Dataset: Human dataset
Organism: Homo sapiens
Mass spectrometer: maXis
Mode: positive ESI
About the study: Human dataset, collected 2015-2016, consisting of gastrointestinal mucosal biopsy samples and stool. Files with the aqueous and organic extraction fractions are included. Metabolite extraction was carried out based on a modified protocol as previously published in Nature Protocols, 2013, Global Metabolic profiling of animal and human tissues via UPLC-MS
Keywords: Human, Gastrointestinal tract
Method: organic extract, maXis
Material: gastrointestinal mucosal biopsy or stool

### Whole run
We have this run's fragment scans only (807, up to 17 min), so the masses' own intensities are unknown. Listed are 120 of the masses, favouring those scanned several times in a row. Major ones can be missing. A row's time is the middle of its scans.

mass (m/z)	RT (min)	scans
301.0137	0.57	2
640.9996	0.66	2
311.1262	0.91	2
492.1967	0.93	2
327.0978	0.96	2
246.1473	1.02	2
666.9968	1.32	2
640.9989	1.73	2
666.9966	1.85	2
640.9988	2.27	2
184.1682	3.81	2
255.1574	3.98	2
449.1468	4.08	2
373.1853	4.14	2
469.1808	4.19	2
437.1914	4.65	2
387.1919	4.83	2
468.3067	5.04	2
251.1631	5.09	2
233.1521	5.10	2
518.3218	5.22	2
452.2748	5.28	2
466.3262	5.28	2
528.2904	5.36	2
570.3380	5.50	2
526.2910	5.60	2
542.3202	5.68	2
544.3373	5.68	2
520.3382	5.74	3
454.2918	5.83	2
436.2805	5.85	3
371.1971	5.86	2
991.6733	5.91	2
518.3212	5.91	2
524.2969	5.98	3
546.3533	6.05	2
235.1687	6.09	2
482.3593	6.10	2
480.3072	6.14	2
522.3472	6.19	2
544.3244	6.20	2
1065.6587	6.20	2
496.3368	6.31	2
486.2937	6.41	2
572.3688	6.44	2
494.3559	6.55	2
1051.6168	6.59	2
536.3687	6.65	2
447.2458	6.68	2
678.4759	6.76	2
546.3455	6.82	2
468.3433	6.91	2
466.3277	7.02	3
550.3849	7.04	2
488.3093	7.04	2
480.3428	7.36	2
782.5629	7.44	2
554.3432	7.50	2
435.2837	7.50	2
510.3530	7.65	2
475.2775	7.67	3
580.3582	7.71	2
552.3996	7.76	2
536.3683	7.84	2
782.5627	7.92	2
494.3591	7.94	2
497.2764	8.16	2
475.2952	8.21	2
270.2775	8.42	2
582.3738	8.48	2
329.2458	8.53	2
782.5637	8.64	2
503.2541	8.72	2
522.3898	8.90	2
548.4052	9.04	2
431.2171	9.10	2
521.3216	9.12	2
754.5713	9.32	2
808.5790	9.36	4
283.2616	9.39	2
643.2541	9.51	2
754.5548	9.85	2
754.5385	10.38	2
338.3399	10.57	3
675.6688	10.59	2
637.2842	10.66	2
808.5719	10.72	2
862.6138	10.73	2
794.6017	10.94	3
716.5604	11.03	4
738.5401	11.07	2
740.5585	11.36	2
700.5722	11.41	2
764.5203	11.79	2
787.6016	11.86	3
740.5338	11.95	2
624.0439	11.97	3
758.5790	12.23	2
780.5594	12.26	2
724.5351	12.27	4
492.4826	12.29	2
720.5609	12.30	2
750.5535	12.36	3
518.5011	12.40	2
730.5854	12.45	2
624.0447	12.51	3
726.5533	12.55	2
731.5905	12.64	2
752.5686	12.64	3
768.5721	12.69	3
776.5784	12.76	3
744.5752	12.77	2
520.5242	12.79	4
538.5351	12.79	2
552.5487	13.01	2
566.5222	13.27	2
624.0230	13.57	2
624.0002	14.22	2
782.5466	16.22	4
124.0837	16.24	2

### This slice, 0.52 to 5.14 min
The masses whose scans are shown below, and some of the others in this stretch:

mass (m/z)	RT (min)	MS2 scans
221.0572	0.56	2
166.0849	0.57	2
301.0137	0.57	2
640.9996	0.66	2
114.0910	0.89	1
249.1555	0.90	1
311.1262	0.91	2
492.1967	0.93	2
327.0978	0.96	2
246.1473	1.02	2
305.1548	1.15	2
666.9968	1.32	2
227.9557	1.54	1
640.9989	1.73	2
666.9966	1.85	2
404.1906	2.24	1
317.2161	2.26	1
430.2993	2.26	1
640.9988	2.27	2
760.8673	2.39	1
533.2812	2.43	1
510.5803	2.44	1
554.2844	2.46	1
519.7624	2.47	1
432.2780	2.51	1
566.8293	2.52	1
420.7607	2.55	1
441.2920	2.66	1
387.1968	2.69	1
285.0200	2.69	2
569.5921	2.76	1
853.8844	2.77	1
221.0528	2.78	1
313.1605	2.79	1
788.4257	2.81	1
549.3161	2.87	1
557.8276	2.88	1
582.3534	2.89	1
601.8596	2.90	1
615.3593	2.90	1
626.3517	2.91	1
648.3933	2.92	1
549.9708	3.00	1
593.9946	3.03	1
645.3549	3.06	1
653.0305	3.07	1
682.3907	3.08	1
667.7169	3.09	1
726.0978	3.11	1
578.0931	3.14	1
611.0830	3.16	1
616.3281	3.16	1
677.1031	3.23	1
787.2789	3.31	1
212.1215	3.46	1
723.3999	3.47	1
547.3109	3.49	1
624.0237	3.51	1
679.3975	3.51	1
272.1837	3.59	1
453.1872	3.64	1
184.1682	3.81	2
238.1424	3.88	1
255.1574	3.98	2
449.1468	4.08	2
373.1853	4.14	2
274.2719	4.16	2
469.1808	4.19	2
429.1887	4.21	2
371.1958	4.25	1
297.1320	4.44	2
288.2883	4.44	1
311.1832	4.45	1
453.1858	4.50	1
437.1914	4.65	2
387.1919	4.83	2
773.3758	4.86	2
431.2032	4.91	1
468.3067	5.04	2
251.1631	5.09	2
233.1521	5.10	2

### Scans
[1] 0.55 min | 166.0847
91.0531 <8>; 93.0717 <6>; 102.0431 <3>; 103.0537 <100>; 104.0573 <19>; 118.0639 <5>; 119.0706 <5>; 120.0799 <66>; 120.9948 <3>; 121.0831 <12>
Tentative composition C9H12NO2+. A better scan would help confirm this.
Peak assignments:
91.0531 C7H7+ (C2H5NO2 lost)
103.0537 C8H7+ (CH5NO2 lost)
118.0639 C8H8N+ (CH4O2 lost)
120.0799 C8H10N+ (CH2O2 lost)

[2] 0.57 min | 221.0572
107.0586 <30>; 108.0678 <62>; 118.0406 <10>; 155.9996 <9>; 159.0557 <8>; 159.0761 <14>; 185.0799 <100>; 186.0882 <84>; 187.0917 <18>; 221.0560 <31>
Ion formula C10H10ClN4+; adduct and structure open. A better scan would help confirm this.

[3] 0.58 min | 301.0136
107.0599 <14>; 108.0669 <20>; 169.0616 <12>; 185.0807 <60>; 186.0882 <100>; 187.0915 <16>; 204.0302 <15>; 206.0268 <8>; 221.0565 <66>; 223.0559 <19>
Neutral losses: SO3 to 221.0565. Low-mass fragments fit 107.0599 C6H7N2+. No formula scored well. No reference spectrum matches.

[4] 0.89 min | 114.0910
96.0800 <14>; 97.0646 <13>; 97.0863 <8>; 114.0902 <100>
C6H12NO+; most likely C6H11NO as [M+H]+. No structure assigned.
Peak assignments:
96.0800 C6H10N+ (H2O lost)
97.0646 C6H9O+ (NH3 lost)
114.0902 precursor

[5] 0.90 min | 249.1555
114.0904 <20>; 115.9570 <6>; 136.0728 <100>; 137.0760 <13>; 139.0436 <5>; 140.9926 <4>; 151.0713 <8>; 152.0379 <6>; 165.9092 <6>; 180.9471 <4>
Tentative composition C12H22N2NaO2+. Another ion of the same compound would help confirm this.
Peak assignments:
114.0904 C6H12NO+
136.0728 C6H11NNaO+
151.0713 C7H12NaO2+ (C5H10N2 lost)

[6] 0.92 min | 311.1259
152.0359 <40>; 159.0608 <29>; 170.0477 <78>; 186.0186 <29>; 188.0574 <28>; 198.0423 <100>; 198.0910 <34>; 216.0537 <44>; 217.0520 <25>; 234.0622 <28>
No formula scored well. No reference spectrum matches.

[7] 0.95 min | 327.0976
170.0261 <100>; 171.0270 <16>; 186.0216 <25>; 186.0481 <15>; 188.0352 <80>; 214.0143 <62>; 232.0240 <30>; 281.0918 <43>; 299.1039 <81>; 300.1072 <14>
Neutral losses: CH2O2 to 281.0918. No formula scored well. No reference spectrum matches.

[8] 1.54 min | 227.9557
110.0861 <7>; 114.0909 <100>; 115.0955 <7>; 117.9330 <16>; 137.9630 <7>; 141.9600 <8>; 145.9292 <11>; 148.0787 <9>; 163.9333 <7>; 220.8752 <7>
Reads as inorganic or metal-containing ion.

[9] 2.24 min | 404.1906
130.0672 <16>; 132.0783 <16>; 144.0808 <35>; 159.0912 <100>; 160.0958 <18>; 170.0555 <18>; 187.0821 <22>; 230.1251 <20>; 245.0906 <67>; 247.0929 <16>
Tentative composition C19H26N5O5+.
Ranked candidates for C19H25N5O5 [M+H]+:
CC(NC(=O)C(N)Cc1c[nH]c2ccccc12)C(=O)NC(C)C(=O)NCC(=O)O (in silico), p=0.06
CC(NC(=O)C(N)Cc1c[nH]c2ccccc12)C(=O)NC(CCC(N)=O)C(=O)O, p=0.04
none of these, p=0.90
Peak assignments:
144.0808 C10H10N+
159.0912 C10H11N2+
170.0555 C6H8N3O3+
187.0821 C6H11N4O3+
245.0906 C13H13N2O3+

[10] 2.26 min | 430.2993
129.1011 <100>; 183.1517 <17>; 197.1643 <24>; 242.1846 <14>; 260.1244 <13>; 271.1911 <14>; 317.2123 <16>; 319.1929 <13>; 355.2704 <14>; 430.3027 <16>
No formula scored well. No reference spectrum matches.

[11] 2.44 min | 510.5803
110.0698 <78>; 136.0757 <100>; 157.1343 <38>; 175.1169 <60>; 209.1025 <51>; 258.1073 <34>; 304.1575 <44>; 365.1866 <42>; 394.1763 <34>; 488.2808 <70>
Low-mass fragments fit 136.0757 C8H10NO+, 110.0698 C5H8N3+. No formula scored well. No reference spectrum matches.

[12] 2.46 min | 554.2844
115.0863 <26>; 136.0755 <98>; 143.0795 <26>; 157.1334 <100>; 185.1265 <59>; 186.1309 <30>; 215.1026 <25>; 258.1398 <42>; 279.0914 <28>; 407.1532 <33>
Low-mass fragments fit 157.1334 C8H17N2O+, 136.0755 C8H10NO+, 115.0863 C5H11N2O+. No formula scored well. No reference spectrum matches.

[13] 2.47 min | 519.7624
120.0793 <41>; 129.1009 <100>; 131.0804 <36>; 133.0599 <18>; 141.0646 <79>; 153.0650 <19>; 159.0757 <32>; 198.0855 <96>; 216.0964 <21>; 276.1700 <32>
Low-mass fragments fit 159.0757 C6H11N2O3+, 141.0646 C6H9N2O2+, 131.0804 C5H11N2O2+, 120.0793 C8H10N+. No formula scored well. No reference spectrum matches.

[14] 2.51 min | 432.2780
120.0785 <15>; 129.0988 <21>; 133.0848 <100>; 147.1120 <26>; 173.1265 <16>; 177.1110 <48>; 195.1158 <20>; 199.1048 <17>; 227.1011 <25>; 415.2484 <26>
Tentative composition C18H42NO10+.

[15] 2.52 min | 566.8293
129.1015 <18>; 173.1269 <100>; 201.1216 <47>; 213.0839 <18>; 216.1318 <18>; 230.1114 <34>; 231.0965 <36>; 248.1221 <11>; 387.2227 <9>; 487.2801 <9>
Low-mass fragments fit 129.1015 C6H13N2O+. No formula scored well. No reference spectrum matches.

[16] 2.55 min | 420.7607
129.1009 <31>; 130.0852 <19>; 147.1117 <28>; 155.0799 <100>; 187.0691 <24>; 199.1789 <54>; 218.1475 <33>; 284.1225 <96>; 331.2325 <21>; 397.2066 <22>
Low-mass fragments fit 147.1117 C6H15N2O2+. No formula scored well. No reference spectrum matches.

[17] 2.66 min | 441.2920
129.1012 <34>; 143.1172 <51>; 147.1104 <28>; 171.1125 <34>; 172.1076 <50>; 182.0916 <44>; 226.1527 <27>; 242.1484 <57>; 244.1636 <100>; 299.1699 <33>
Low-mass fragments fit 143.1172 C7H15N2O+. No formula scored well. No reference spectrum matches.

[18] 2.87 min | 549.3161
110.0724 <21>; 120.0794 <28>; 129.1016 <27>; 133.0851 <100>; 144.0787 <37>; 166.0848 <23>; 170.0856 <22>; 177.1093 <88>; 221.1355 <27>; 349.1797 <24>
Low-mass fragments fit 129.1016 C6H13N2O+, 120.0794 C8H10N+. No formula scored well. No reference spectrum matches.

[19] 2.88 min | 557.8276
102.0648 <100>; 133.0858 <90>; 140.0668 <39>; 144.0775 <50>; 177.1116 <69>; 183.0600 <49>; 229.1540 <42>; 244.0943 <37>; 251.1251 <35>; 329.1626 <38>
Low-mass fragments fit 133.0858 C6H13O3+, 102.0648 C3H8N3O+. No formula scored well. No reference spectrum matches.

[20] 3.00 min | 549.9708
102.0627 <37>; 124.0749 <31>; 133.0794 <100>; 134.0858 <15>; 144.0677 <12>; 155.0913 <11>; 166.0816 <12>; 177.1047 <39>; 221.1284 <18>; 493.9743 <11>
Low-mass fragments fit 155.0913 C6H11N4O+. No formula scored well. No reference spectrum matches.

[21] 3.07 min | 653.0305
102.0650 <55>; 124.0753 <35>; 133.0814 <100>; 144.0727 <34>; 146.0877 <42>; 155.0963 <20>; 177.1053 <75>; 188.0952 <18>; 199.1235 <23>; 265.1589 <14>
Low-mass fragments fit 124.0753 C7H10NO+, 102.0650 C3H8N3O+. No formula scored well. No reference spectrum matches.

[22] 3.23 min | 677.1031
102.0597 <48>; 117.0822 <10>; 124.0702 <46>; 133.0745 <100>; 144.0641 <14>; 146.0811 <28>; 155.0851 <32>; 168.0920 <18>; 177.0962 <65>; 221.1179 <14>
Low-mass fragments fit 155.0851 C12H11+, 146.0811 C6H12NO3+, 144.0641 C6H10NO3+, 133.0745 C8H9N2+. No formula scored well. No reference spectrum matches.

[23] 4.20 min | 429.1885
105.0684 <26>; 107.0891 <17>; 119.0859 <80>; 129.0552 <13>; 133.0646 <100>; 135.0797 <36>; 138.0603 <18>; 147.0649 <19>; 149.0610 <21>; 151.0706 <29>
Ion formula C24H29O7+; adduct and structure open. A better scan would help confirm this.

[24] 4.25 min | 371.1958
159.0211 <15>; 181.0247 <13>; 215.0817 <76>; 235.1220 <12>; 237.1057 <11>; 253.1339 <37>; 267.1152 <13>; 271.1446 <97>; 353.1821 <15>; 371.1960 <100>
Tentative composition C21H27N2O4+. A better scan would help confirm this.

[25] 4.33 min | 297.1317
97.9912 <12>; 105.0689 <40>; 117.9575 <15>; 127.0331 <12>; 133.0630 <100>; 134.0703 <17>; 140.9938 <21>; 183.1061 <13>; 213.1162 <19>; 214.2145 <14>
Tentative composition C15H21O6+. A better scan would help confirm this. Much of the strong signal is not assigned to this ion.

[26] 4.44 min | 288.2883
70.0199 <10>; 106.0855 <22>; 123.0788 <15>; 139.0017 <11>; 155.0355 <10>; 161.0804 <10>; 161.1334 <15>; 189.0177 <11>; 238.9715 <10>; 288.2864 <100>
Tentative composition C17H38NO2+.

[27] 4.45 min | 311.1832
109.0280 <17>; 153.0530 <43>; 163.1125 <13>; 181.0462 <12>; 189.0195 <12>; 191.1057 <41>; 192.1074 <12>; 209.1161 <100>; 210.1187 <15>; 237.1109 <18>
Tentative composition C17H27O5+. A better scan would help confirm this.
Peak assignments:
109.0280 C6H5O2+
153.0530 C8H9O3+
191.1057 C12H15O2+
209.1161 C12H17O3+
237.1109 C13H17O4+ (C4H10O lost)

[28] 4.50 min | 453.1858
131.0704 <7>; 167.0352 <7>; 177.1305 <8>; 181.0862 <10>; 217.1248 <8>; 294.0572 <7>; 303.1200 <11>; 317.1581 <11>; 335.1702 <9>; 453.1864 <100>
Tentative composition C24H30NaO7+. A better scan would help confirm this.

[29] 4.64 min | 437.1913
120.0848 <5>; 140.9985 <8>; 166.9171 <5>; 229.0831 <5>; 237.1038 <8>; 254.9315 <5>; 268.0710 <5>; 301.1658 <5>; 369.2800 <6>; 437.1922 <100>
Tentative composition C24H30NaO6+. A better scan would help confirm this.

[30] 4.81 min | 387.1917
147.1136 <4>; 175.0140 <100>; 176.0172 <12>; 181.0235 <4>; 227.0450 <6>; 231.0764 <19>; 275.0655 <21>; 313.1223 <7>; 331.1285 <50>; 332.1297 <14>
Tentative composition C19H32O6P+.
Ranked candidates for C19H31O6P [M+H]+:
CC(C)(C)c1ccc(OP2(=O)OCC(CO)(CO)CO2)c(C(C)(C)C)c1 (in silico), p=0.18
none of these, p=0.82
Peak assignments:
175.0140 C6H8O4P+
227.0450 C10H12O4P+
231.0764 C10H16O4P+
275.0655 C11H16O6P+
331.1285 C15H24O6P+ (C4H8 lost)

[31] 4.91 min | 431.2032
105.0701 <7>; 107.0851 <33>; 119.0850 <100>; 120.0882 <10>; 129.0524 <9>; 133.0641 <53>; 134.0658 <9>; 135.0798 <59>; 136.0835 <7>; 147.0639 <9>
Tentative composition C24H31O7+.
Peak assignments:
105.0701 C8H9+
107.0851 C8H11+
119.0850 C9H11+
133.0641 C9H9O+
135.0798 C9H11O+
147.0639 C6H11O4+

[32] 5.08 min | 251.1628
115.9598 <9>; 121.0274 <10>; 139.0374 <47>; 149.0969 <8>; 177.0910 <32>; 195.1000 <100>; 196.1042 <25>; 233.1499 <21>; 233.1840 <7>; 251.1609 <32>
C15H23O3+; most likely C15H22O3 as [M+H]+. No structure assigned. A better scan would help confirm this.
Peak assignments:
121.0274 C7H5O2+
139.0374 C7H7O3+
177.0910 C11H13O2+ (C4H10O lost)
195.1000 C11H15O3+ (C4H8 lost)
251.1609 precursor

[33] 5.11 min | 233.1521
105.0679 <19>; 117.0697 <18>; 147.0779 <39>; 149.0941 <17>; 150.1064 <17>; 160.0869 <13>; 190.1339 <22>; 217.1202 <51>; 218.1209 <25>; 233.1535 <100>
Tentative composition C15H21O2+. Much of the strong signal is not assigned to this ion.

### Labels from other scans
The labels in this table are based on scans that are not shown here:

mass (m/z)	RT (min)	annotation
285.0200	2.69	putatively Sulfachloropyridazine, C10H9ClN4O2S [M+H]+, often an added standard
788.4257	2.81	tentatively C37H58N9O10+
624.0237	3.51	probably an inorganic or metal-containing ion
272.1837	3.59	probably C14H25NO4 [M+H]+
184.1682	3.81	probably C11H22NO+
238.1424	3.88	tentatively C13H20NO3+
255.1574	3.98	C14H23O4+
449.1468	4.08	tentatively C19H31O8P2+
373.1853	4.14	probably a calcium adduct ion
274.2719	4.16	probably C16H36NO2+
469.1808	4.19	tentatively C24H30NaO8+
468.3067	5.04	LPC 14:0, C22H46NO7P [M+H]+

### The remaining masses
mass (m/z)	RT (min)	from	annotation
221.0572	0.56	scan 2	probably C10H10ClN4+
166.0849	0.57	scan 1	tentatively C9H12NO2+
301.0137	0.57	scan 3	unassigned
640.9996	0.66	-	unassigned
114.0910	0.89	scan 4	probably C6H11NO [M+H]+
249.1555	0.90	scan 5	tentatively C12H22N2NaO2+
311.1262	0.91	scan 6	unassigned
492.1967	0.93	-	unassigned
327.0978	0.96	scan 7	unassigned
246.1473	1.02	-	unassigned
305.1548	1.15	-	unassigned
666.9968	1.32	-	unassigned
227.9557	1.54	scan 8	probably an inorganic or metal-containing ion
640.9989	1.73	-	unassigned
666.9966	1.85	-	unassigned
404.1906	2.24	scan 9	tentatively C19H26N5O5+
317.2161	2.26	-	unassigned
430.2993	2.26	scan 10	unassigned
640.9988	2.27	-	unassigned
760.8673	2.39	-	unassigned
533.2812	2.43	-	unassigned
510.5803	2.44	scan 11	unassigned
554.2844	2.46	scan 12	unassigned
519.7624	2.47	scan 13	unassigned
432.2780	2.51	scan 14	tentatively C18H42NO10+
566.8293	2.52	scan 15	unassigned
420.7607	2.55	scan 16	unassigned
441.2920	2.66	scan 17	unassigned
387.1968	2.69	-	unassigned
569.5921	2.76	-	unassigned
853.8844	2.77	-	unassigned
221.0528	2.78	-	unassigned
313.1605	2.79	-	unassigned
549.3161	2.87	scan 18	unassigned
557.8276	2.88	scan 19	unassigned
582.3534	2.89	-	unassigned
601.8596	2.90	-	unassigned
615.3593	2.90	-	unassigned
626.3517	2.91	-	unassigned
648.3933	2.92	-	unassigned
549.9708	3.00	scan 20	unassigned
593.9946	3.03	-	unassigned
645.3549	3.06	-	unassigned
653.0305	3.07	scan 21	unassigned
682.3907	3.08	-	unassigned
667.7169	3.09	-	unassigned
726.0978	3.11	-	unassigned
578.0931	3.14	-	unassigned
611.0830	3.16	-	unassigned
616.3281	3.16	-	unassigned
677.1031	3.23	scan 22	unassigned
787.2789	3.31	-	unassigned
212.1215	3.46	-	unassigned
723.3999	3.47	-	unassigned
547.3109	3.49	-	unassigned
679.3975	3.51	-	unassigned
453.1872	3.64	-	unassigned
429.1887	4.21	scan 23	probably C24H29O7+
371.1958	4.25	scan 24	tentatively C21H27N2O4+
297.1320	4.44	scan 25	tentatively C15H21O6+ (the spectrum may be mixed)
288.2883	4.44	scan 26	tentatively C17H38NO2+
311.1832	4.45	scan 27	tentatively C17H27O5+
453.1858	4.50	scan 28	tentatively C24H30NaO7+
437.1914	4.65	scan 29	tentatively C24H30NaO6+
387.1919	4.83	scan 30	tentatively C19H32O6P+
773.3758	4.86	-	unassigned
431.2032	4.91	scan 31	tentatively C24H31O7+
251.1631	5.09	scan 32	probably C15H22O3 [M+H]+
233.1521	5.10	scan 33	tentatively C15H21O2+ (the spectrum may be mixed)